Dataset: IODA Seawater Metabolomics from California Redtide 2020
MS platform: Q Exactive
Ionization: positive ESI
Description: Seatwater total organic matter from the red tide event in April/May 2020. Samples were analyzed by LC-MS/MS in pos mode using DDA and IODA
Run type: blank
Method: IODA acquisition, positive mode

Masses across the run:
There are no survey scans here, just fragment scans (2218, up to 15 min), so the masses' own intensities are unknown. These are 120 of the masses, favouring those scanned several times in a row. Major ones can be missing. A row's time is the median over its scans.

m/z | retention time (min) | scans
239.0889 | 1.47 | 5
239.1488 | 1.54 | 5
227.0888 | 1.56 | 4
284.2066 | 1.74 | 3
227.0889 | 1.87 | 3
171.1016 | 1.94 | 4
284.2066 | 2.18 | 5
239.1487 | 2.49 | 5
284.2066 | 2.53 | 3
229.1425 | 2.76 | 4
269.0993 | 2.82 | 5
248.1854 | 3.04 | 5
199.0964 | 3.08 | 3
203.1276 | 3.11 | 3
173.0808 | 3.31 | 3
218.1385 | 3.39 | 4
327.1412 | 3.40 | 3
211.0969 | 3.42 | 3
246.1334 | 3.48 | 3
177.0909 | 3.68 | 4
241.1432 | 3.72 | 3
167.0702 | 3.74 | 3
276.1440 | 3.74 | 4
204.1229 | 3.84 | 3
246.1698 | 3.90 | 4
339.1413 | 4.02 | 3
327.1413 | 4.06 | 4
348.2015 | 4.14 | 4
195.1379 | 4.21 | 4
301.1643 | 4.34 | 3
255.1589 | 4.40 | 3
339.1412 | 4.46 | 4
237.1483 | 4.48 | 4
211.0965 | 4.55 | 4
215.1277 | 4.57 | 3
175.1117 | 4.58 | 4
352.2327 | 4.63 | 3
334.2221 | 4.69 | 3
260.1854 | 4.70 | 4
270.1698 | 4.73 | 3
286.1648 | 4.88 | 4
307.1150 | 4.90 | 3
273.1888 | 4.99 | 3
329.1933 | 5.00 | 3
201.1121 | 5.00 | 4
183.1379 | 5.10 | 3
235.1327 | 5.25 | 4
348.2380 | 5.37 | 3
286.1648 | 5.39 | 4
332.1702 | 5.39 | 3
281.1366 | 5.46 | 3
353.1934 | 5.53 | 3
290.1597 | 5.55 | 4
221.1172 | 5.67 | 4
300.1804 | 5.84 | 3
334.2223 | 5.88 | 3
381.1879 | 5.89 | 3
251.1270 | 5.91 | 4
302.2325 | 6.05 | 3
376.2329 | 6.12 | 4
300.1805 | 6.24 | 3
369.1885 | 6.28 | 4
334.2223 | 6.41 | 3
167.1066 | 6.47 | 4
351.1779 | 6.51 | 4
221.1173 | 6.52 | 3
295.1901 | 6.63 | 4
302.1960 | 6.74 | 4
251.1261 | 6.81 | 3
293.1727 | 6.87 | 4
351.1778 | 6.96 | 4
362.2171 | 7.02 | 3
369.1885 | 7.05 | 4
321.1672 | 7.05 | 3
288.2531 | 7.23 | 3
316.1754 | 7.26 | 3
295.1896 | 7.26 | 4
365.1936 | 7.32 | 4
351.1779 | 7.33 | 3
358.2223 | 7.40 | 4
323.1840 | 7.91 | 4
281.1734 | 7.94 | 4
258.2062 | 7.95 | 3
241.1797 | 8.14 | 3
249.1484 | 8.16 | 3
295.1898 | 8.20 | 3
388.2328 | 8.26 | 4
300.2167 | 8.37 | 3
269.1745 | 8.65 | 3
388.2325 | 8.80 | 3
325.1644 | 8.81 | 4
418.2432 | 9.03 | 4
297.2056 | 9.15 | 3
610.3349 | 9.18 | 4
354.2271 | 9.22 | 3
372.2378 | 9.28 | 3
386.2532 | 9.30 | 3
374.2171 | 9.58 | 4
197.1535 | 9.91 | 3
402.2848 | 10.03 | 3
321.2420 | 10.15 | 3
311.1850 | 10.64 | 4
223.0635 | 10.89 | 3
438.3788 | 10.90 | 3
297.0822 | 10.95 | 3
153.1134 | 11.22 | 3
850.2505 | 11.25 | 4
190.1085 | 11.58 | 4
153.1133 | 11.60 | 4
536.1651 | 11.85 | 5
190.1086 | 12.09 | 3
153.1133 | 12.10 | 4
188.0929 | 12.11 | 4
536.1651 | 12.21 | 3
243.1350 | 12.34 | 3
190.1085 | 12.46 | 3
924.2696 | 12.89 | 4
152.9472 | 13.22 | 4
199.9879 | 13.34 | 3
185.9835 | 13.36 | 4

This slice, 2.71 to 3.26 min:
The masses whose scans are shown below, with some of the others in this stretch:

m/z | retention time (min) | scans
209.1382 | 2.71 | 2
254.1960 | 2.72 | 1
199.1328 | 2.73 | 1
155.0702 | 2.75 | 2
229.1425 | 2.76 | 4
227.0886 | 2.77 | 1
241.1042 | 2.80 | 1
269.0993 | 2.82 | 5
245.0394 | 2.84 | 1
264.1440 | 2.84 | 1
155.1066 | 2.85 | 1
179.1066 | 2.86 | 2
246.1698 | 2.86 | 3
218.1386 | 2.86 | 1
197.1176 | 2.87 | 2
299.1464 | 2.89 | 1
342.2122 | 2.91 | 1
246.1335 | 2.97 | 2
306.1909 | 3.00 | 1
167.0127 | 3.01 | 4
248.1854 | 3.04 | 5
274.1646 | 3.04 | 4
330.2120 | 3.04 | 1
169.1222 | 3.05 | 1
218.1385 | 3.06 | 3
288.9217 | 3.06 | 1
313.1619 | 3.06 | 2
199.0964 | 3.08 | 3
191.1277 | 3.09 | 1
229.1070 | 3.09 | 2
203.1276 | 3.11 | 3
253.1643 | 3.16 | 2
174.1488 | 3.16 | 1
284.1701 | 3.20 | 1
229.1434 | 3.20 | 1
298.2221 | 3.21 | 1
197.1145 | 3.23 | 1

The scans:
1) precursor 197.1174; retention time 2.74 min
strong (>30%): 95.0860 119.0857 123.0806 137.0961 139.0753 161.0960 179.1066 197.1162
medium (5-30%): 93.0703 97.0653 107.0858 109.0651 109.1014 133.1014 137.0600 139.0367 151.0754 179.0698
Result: Ion C11H17O3+, likely [M+H]+ of C11H16O3; structure open.
Fragment ions:
- m/z 93.0703 C7H9+
- m/z 95.0860 C7H11+
- m/z 97.0653 C6H9O+
- m/z 107.0858 C8H11+ loss of C3H6O3
- m/z 109.0651 C7H9O+ loss of C4H8O2
- m/z 109.1014 C8H13+ loss of C3H4O3
- m/z 119.0857 C9H11+ loss of C2H6O3
- m/z 133.1014 C10H13+ loss of CH2O2 + H2O
- m/z 137.0600 C8H9O2+ loss of C3H8O
- m/z 151.0754 C9H11O2+ loss of C2H6O
- m/z 161.0960 C11H13O+ loss of 2 H2O
- m/z 179.1066 C11H15O2+ loss of H2O
- m/z 197.1162 C11H17O3+ precursor
Ranked candidates for C11H16O3 [M+H]+:
- Loliolide, CC1(C)CC(O)CC2(C)OC(=O)C=C12 0.14
- not listed 0.86

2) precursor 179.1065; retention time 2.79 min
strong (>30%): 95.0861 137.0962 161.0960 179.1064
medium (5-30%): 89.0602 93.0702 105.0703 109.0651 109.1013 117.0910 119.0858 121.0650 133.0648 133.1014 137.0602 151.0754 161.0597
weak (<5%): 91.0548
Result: Composition C11H15O2+; not identified further. Class: Organooxygen compounds.
Fragment ions:
- m/z 91.0548 C7H7+ loss of C4H8O2
- m/z 93.0702 C7H9+ loss of C4H6O2
- m/z 95.0861 C7H11+ loss of C4H4O2
- m/z 105.0703 C8H9+ loss of C3H6O2
- m/z 109.0651 C7H9O+ loss of C4H6O
- m/z 109.1013 C8H13+ loss of C3H2O2
- m/z 119.0858 C9H11+ loss of C2H4O2
- m/z 121.0650 C8H9O+ loss of C3H6O
- m/z 133.0648 C9H9O+ loss of C2H6O
- m/z 133.1014 C10H13+ loss of CH2O2
- m/z 137.0602 C8H9O2+ loss of C3H6
- m/z 151.0754 C9H11O2+ loss of C2H4
- m/z 161.0960 C11H13O+ loss of H2O
- m/z 179.1064 C11H15O2+ precursor

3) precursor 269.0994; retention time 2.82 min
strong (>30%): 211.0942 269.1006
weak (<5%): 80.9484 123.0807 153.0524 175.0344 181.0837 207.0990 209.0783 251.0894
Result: Ion C11H18NaO6+, likely [M+Na]+ of C11H18O6; structure open. Another ion of the same compound would help confirm this.
Fragment ions:
- m/z 153.0524 C6H10NaO3+
- m/z 211.0942 C9H16NaO4+ loss of C2H2O2
- m/z 269.1006 C11H18NaO6+ precursor

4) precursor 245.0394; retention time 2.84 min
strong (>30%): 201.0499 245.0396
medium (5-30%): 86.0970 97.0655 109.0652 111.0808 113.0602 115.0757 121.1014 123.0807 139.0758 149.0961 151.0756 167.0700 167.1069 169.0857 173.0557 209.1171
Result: Neutral losses: CO2 to 201.0499. Low-mass fragments fit 173.0557 C6H9N2O4+. Tentative formulas, best first: C11H14ClO2S+, score 0.14. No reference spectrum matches.

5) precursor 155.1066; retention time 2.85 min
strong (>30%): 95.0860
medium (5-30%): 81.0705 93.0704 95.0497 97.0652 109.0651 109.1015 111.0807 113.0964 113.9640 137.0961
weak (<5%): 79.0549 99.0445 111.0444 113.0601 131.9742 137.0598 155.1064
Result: Composition C9H15O2+; not identified further.
Fragment ions:
- m/z 81.0705 C6H9+ loss of C3H6O2
- m/z 93.0704 C7H9+ loss of C2H6O2
- m/z 95.0497 C6H7O+ loss of C3H8O
- m/z 95.0860 C7H11+ loss of C2H4O2
- m/z 97.0652 C6H9O+ loss of C3H6O
- m/z 109.0651 C7H9O+ loss of C2H6O
- m/z 109.1015 C8H13+ loss of CH2O2
- m/z 111.0807 C7H11O+ loss of C2H4O
- m/z 113.0964 C7H13O+ loss of C2H2O
- m/z 155.1064 C9H15O2+ precursor

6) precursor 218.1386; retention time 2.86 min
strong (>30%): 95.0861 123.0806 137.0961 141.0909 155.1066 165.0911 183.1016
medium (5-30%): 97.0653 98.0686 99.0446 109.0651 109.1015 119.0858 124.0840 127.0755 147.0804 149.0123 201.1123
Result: Composition C10H20NO4+; not identified further.
Fragment ions:
- m/z 95.0861 C7H11+
- m/z 97.0653 C6H9O+
- m/z 99.0446 C5H7O2+
- m/z 109.0651 C7H9O+
- m/z 109.1015 C8H13+
- m/z 119.0858 C9H11+
- m/z 127.0755 C7H11O2+ loss of C3H9NO2
- m/z 141.0909 C8H13O2+ loss of C2H7NO2
- m/z 147.0804 C10H11O+
- m/z 155.1066 C9H15O2+ loss of CH5NO2
- m/z 165.0911 C10H13O2+ loss of 2 H2O + NH3
- m/z 183.1016 C10H15O3+ loss of H2O + NH3
- m/z 201.1123 C10H17O4+ loss of NH3

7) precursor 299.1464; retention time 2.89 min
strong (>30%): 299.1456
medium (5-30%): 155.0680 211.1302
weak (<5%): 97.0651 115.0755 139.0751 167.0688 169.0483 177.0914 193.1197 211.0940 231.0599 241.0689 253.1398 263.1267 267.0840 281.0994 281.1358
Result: Ion C13H24NaO6+, likely [M+Na]+ of C13H24O6; structure open.
Fragment ions:
- m/z 97.0651 C6H9O+
- m/z 115.0755 C6H11O2+
- m/z 155.0680 C6H12NaO3+
- m/z 167.0688 C7H12NaO3+
- m/z 169.0483 C6H10NaO4+
- m/z 177.0914 C11H13O2+
- m/z 193.1197 C10H18NaO2+
- m/z 211.0940 C9H16NaO4+ loss of C4H8O2
- m/z 211.1302 C10H20NaO3+ loss of C3H4O3
- m/z 241.0689 C9H14NaO6+ loss of C4H10
- m/z 281.1358 C13H22NaO5+ loss of H2O
- m/z 299.1456 C13H24NaO6+ precursor

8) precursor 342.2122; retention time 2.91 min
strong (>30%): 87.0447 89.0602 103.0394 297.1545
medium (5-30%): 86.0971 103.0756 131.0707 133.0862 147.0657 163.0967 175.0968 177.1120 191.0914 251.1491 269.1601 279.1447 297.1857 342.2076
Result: [M+NH4]+ of C14H28O8; a weak lead is CCOC(=O)COCCOCCOCCOCCOCCO or something close to it.
Fragment ions:
- m/z 87.0447 C4H7O2+
- m/z 89.0602 C4H9O2+
- m/z 103.0394 C4H7O3+
- m/z 103.0756 C5H11O2+
- m/z 131.0707 C6H11O3+
- m/z 133.0862 C6H13O3+
- m/z 147.0657 C6H11O4+
- m/z 163.0967 C7H15O4+
- m/z 175.0968 C8H15O4+
- m/z 177.1120 C8H17O4+
- m/z 251.1491 C11H23O6+ loss of C3H9NO2
- m/z 269.1601 C11H25O7+ loss of C3H7NO
- m/z 279.1447 C12H23O7+
- m/z 297.1545 C12H25O8+ loss of C2H7N
Ranked candidates for C14H28O8 [M+NH4]+:
- CCOC(=O)COCCOCCOCCOCCOCCO 0.42
- not listed 0.58

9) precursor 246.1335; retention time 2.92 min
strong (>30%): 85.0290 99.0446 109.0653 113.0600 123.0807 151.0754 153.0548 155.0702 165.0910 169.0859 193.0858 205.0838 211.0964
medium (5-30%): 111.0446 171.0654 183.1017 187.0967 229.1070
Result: Ion C11H20NO5+, likely [M+NH4]+ of C11H16O5; structure open.
Fragment ions:
- m/z 85.0290 C4H5O2+
- m/z 99.0446 C5H7O2+
- m/z 109.0653 C7H9O+
- m/z 111.0446 C6H7O2+
- m/z 113.0600 C6H9O2+
- m/z 151.0754 C9H11O2+
- m/z 153.0548 C8H9O3+
- m/z 155.0702 C8H11O3+ loss of C3H9NO2
- m/z 165.0910 C10H13O2+
- m/z 169.0859 C9H13O3+ loss of C2H7NO2
- m/z 171.0654 C8H11O4+ loss of C3H9NO
- m/z 183.1017 C10H15O3+ loss of CH5NO2
- m/z 187.0967 C9H15O4+ loss of C2H5NO
- m/z 193.0858 C11H13O3+ loss of 2 H2O + NH3
- m/z 211.0964 C11H15O4+ loss of H2O + NH3
- m/z 229.1070 C11H17O5+ loss of NH3

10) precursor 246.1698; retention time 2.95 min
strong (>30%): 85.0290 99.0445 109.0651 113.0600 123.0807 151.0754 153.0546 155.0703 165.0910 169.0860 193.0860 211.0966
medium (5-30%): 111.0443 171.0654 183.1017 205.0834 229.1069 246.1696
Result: Ion C12H24NO4+, likely [M+NH4]+ of C12H20O4; structure open.
Fragment ions:
- m/z 85.0290 C4H5O2+
- m/z 99.0445 C5H7O2+
- m/z 109.0651 C7H9O+
- m/z 111.0443 C6H7O2+
- m/z 113.0600 C6H9O2+
- m/z 151.0754 C9H11O2+
- m/z 165.0910 C10H13O2+
- m/z 169.0860 C9H13O3+
- m/z 183.1017 C10H15O3+
- m/z 246.1696 C12H24NO4+ precursor

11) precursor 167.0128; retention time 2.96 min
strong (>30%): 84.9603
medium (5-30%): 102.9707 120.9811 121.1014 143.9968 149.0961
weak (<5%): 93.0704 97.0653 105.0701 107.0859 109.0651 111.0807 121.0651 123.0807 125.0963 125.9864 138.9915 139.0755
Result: Likely inorganic or metal-containing ion.

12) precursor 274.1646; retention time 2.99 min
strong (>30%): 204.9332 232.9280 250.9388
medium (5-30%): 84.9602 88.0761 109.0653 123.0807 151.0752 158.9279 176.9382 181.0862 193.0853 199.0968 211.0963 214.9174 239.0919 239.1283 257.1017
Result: Ion C13H24NO5+, likely [M+NH4]+ of C13H20O5; structure open. Some main peaks are unassigned, so the spectrum may be mixed.

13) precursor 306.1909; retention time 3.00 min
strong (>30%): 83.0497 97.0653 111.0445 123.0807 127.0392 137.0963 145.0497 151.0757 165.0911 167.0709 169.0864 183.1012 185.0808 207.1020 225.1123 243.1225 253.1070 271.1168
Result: Low-mass fragments fit 97.0653 C6H9O+, 83.0497 C5H7O+. No formula scored well. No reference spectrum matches.

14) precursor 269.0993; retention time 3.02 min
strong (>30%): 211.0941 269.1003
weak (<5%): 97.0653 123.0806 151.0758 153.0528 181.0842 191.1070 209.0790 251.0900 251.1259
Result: Tentative composition C11H18NaO6+. This spectrum alone may not be enough to confirm it.
Fragment ions:
- m/z 211.0941 C9H16NaO4+ loss of C2H2O2
- m/z 269.1003 C11H18NaO6+ precursor

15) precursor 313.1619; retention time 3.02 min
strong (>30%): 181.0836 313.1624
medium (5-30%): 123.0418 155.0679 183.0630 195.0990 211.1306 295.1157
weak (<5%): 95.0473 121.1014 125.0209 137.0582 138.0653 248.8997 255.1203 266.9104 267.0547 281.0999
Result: Ion C14H26NaO6+, likely [M+Na]+ of C14H26O6; structure open.
Fragment ions:
- m/z 95.0473 C4H8NaO+
- m/z 123.0418 C5H8NaO2+
- m/z 125.0209 C4H6NaO3+
- m/z 137.0582 C6H10NaO2+
- m/z 155.0679 C6H12NaO3+
- m/z 181.0836 C8H14NaO3+
- m/z 183.0630 C7H12NaO4+
- m/z 195.0990 C9H16NaO3+
- m/z 211.1306 C10H20NaO3+
- m/z 255.1203 C11H20NaO5+ loss of C3H6O
- m/z 313.1624 C14H26NaO6+ precursor

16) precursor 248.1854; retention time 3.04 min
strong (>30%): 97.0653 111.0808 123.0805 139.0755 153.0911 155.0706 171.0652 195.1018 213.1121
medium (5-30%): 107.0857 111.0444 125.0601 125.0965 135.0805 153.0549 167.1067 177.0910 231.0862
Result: Ion C12H26NO4+, likely [M+NH4]+ of C12H22O4; structure open. Some main peaks are unassigned, so the spectrum may be mixed.

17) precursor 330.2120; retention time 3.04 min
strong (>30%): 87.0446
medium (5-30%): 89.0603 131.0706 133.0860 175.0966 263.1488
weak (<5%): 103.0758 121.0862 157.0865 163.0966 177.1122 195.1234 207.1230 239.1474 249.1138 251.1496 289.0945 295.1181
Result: Ion C13H32NO8+, likely [M+NH4]+ of C13H28O8; structure open. Class: Organooxygen compounds.
Fragment ions:
- m/z 87.0446 C4H7O2+
- m/z 89.0603 C4H9O2+
- m/z 131.0706 C6H11O3+
- m/z 133.0860 C6H13O3+
- m/z 163.0966 C7H15O4+
- m/z 175.0966 C8H15O4+
- m/z 263.1488 C12H23O6+
Ranked candidates for C13H28O8 [M+NH4]+:
- OCCOCCOCCOCCOCCOCC(O)CO 0.06
- COC(O)COCCOCCOCCOCCOCCO 0.05
- not listed 0.89

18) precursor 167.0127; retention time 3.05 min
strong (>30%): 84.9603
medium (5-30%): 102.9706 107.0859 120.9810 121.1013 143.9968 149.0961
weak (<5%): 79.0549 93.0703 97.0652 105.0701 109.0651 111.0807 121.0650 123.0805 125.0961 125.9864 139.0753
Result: Likely inorganic or metal-containing ion.

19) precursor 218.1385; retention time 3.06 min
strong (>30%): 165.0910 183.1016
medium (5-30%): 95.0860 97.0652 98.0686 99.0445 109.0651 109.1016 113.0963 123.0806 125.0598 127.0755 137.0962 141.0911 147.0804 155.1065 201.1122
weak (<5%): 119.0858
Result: Ion C10H20NO4+, likely [M+NH4]+ of C10H16O4; structure open.
Fragment ions:
- m/z 95.0860 C7H11+
- m/z 97.0652 C6H9O+
- m/z 99.0445 C5H7O2+
- m/z 109.0651 C7H9O+
- m/z 109.1016 C8H13+
- m/z 113.0963 C7H13O+
- m/z 119.0858 C9H11+
- m/z 125.0598 C7H9O2+
- m/z 127.0755 C7H11O2+ loss of C3H9NO2
- m/z 141.0911 C8H13O2+ loss of C2H7NO2
- m/z 147.0804 C10H11O+
- m/z 155.1065 C9H15O2+ loss of CH5NO2
- m/z 165.0910 C10H13O2+ loss of 2 H2O + NH3
- m/z 183.1016 C10H15O3+ loss of H2O + NH3
- m/z 201.1122 C10H17O4+ loss of NH3

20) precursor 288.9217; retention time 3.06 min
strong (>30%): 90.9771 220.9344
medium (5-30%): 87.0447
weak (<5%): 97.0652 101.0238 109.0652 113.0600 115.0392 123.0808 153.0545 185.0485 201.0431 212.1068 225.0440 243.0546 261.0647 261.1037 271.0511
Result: Likely inorganic or metal-containing ion. This scan alone may not settle the call.

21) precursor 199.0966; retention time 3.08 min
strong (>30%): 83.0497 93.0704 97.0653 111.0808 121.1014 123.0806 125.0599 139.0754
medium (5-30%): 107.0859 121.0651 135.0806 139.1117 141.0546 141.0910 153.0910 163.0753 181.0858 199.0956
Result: Composition C10H15O4+; not identified further.
Fragment ions:
- m/z 83.0497 C5H7O+
- m/z 93.0704 C7H9+
- m/z 97.0653 C6H9O+
- m/z 107.0859 C8H11+ loss of C2H4O4
- m/z 111.0808 C7H11O+ loss of C3H4O3
- m/z 121.0651 C8H9O+ loss of C2H6O3
- m/z 125.0599 C7H9O2+ loss of C3H6O2
- m/z 135.0806 C9H11O+ loss of CH2O2 + H2O
- m/z 141.0546 C7H9O3+ loss of C3H6O
- m/z 141.0910 C8H13O2+ loss of C2H2O2
- m/z 153.0910 C9H13O2+ loss of CH2O2
- m/z 163.0753 C10H11O2+ loss of 2 H2O
- m/z 181.0858 C10H13O3+ loss of H2O
- m/z 199.0956 C10H15O4+ precursor

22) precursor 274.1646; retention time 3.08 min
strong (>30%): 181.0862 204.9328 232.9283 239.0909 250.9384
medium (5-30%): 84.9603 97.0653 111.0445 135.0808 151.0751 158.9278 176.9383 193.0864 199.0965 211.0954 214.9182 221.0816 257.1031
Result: Ion C13H24NO5+, likely [M+NH4]+ of C13H20O5; structure open.

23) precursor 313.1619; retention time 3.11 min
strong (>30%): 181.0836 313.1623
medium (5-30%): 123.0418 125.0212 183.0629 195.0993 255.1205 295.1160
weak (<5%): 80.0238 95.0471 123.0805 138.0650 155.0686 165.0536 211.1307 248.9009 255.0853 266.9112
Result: Ion C14H26NaO6+, likely [M+Na]+ of C14H26O6; structure open.
Fragment ions:
- m/z 95.0471 C4H8NaO+
- m/z 123.0418 C5H8NaO2+
- m/z 125.0212 C4H6NaO3+
- m/z 155.0686 C6H12NaO3+
- m/z 165.0536 C7H10NaO3+
- m/z 181.0836 C8H14NaO3+
- m/z 183.0629 C7H12NaO4+
- m/z 195.0993 C9H16NaO3+
- m/z 211.1307 C10H20NaO3+
- m/z 255.0853 C10H16NaO6+ loss of C4H10
- m/z 255.1205 C11H20NaO5+ loss of C3H6O
- m/z 313.1623 C14H26NaO6+ precursor

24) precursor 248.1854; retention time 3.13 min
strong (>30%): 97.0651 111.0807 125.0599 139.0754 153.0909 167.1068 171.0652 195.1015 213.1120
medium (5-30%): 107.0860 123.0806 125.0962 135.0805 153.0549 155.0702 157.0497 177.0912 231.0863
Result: Ion C12H26NO4+, likely [M+NH4]+ of C12H22O4; structure open.

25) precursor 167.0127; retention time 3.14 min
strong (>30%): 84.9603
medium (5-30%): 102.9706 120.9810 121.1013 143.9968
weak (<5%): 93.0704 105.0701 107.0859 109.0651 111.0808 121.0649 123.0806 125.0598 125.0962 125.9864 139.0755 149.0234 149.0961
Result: Likely inorganic or metal-containing ion.

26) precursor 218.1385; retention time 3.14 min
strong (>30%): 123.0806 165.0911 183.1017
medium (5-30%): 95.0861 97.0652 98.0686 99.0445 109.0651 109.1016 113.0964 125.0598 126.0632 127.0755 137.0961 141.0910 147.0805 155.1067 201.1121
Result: Ion C10H20NO4+, likely [M+NH4]+ of C10H16O4; structure open.
Fragment ions:
- m/z 95.0861 C7H11+
- m/z 97.0652 C6H9O+
- m/z 99.0445 C5H7O2+
- m/z 109.0651 C7H9O+
- m/z 109.1016 C8H13+
- m/z 113.0964 C7H13O+
- m/z 125.0598 C7H9O2+
- m/z 127.0755 C7H11O2+ loss of C3H9NO2
- m/z 141.0910 C8H13O2+ loss of C2H7NO2
- m/z 147.0805 C10H11O+
- m/z 155.1067 C9H15O2+ loss of CH5NO2
- m/z 165.0911 C10H13O2+ loss of 2 H2O + NH3
- m/z 183.1017 C10H15O3+ loss of H2O + NH3
- m/z 201.1121 C10H17O4+ loss of NH3

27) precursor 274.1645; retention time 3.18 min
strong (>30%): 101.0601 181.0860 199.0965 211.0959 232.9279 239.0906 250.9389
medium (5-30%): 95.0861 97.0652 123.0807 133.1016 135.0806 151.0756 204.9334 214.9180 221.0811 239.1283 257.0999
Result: Ion C13H24NO5+, likely [M+NH4]+ of C13H20O5; structure open.
Fragment ions:
- m/z 95.0861 C7H11+
- m/z 97.0652 C6H9O+
- m/z 101.0601 C5H9O2+
- m/z 133.1016 C10H13+
- m/z 135.0806 C9H11O+
- m/z 181.0860 C10H13O3+
- m/z 199.0965 C10H15O4+ loss of C3H9NO
- m/z 239.1283 C13H19O4+ loss of H2O + NH3

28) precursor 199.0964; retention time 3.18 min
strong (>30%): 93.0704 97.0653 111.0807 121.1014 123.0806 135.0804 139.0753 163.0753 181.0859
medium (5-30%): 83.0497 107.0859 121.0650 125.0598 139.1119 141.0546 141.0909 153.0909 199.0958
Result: Composition C10H15O4+; not identified further.
Fragment ions:
- m/z 83.0497 C5H7O+
- m/z 93.0704 C7H9+
- m/z 97.0653 C6H9O+
- m/z 107.0859 C8H11+ loss of C2H4O4
- m/z 111.0807 C7H11O+ loss of C3H4O3
- m/z 121.0650 C8H9O+ loss of C2H6O3
- m/z 125.0598 C7H9O2+ loss of C3H6O2
- m/z 135.0804 C9H11O+ loss of CH2O2 + H2O
- m/z 141.0546 C7H9O3+ loss of C3H6O
- m/z 141.0909 C8H13O2+ loss of C2H2O2
- m/z 153.0909 C9H13O2+ loss of CH2O2
- m/z 163.0753 C10H11O2+ loss of 2 H2O
- m/z 181.0859 C10H13O3+ loss of H2O
- m/z 199.0958 C10H15O4+ precursor

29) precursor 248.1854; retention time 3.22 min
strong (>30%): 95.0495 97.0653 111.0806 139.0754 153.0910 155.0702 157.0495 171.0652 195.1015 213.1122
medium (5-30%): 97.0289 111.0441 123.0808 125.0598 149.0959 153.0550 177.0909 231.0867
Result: Ion C12H26NO4+, likely [M+NH4]+ of C12H22O4; structure open. Some main peaks are unassigned, so the spectrum may be mixed.

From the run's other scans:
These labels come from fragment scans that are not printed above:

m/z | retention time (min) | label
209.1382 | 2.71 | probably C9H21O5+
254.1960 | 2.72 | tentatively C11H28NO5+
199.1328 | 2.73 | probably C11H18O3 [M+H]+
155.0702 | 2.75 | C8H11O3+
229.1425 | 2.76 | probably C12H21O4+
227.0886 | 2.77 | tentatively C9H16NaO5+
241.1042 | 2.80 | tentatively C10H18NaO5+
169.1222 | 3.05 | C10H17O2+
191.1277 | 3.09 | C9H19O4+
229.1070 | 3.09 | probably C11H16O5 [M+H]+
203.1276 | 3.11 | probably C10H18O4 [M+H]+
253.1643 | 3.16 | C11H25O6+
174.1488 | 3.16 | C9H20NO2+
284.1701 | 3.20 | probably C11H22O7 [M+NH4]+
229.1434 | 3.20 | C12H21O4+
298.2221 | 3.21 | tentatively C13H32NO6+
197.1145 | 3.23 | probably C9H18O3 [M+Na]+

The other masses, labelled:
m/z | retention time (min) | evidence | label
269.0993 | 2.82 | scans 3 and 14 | probably C11H18O6 [M+Na]+
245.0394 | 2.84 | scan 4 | unlabelled
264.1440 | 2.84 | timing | probably [M+NH4]+ of the molecule that gives 269.0993 (C11H18O6)
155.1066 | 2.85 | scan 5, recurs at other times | C9H15O2+ (perhaps background, or a peak's tail)
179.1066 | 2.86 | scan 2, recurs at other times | C11H15O2+ (perhaps background, or a peak's tail)
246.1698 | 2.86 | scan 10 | probably C12H20O4 [M+NH4]+
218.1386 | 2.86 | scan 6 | C10H20NO4+
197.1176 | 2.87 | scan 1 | probably C11H16O3 [M+H]+
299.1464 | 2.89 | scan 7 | probably C13H24O6 [M+Na]+
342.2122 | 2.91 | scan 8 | tentatively CCOC(=O)COCCOCCOCCOCCOCCO or an isomer, C14H28O8 [M+NH4]+, usually a lab contaminant
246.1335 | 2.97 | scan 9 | probably C11H16O5 [M+NH4]+
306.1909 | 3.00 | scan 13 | unlabelled
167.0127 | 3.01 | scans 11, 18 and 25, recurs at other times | probably an inorganic or metal-containing ion (perhaps background, or a peak's tail)
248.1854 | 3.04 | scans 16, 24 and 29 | probably C12H22O4 [M+NH4]+ (the spectrum may be mixed)
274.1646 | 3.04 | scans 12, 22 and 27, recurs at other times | probably C13H20O5 [M+NH4]+ (the spectrum may be mixed) (perhaps background, or a peak's tail)
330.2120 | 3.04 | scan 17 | probably C13H28O8 [M+NH4]+
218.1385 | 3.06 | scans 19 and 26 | probably C10H16O4 [M+NH4]+
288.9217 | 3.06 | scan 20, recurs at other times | probably an inorganic or metal-containing ion (perhaps background, or a peak's tail)
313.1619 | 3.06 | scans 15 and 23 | probably C14H26O6 [M+Na]+
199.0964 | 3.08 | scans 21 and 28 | C10H15O4+

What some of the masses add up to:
- At 2.82 min, 2 masses probably come from one molecule, C11H18O6: 269.0993 [M+Na]+ and 264.1440 [M+NH4]+.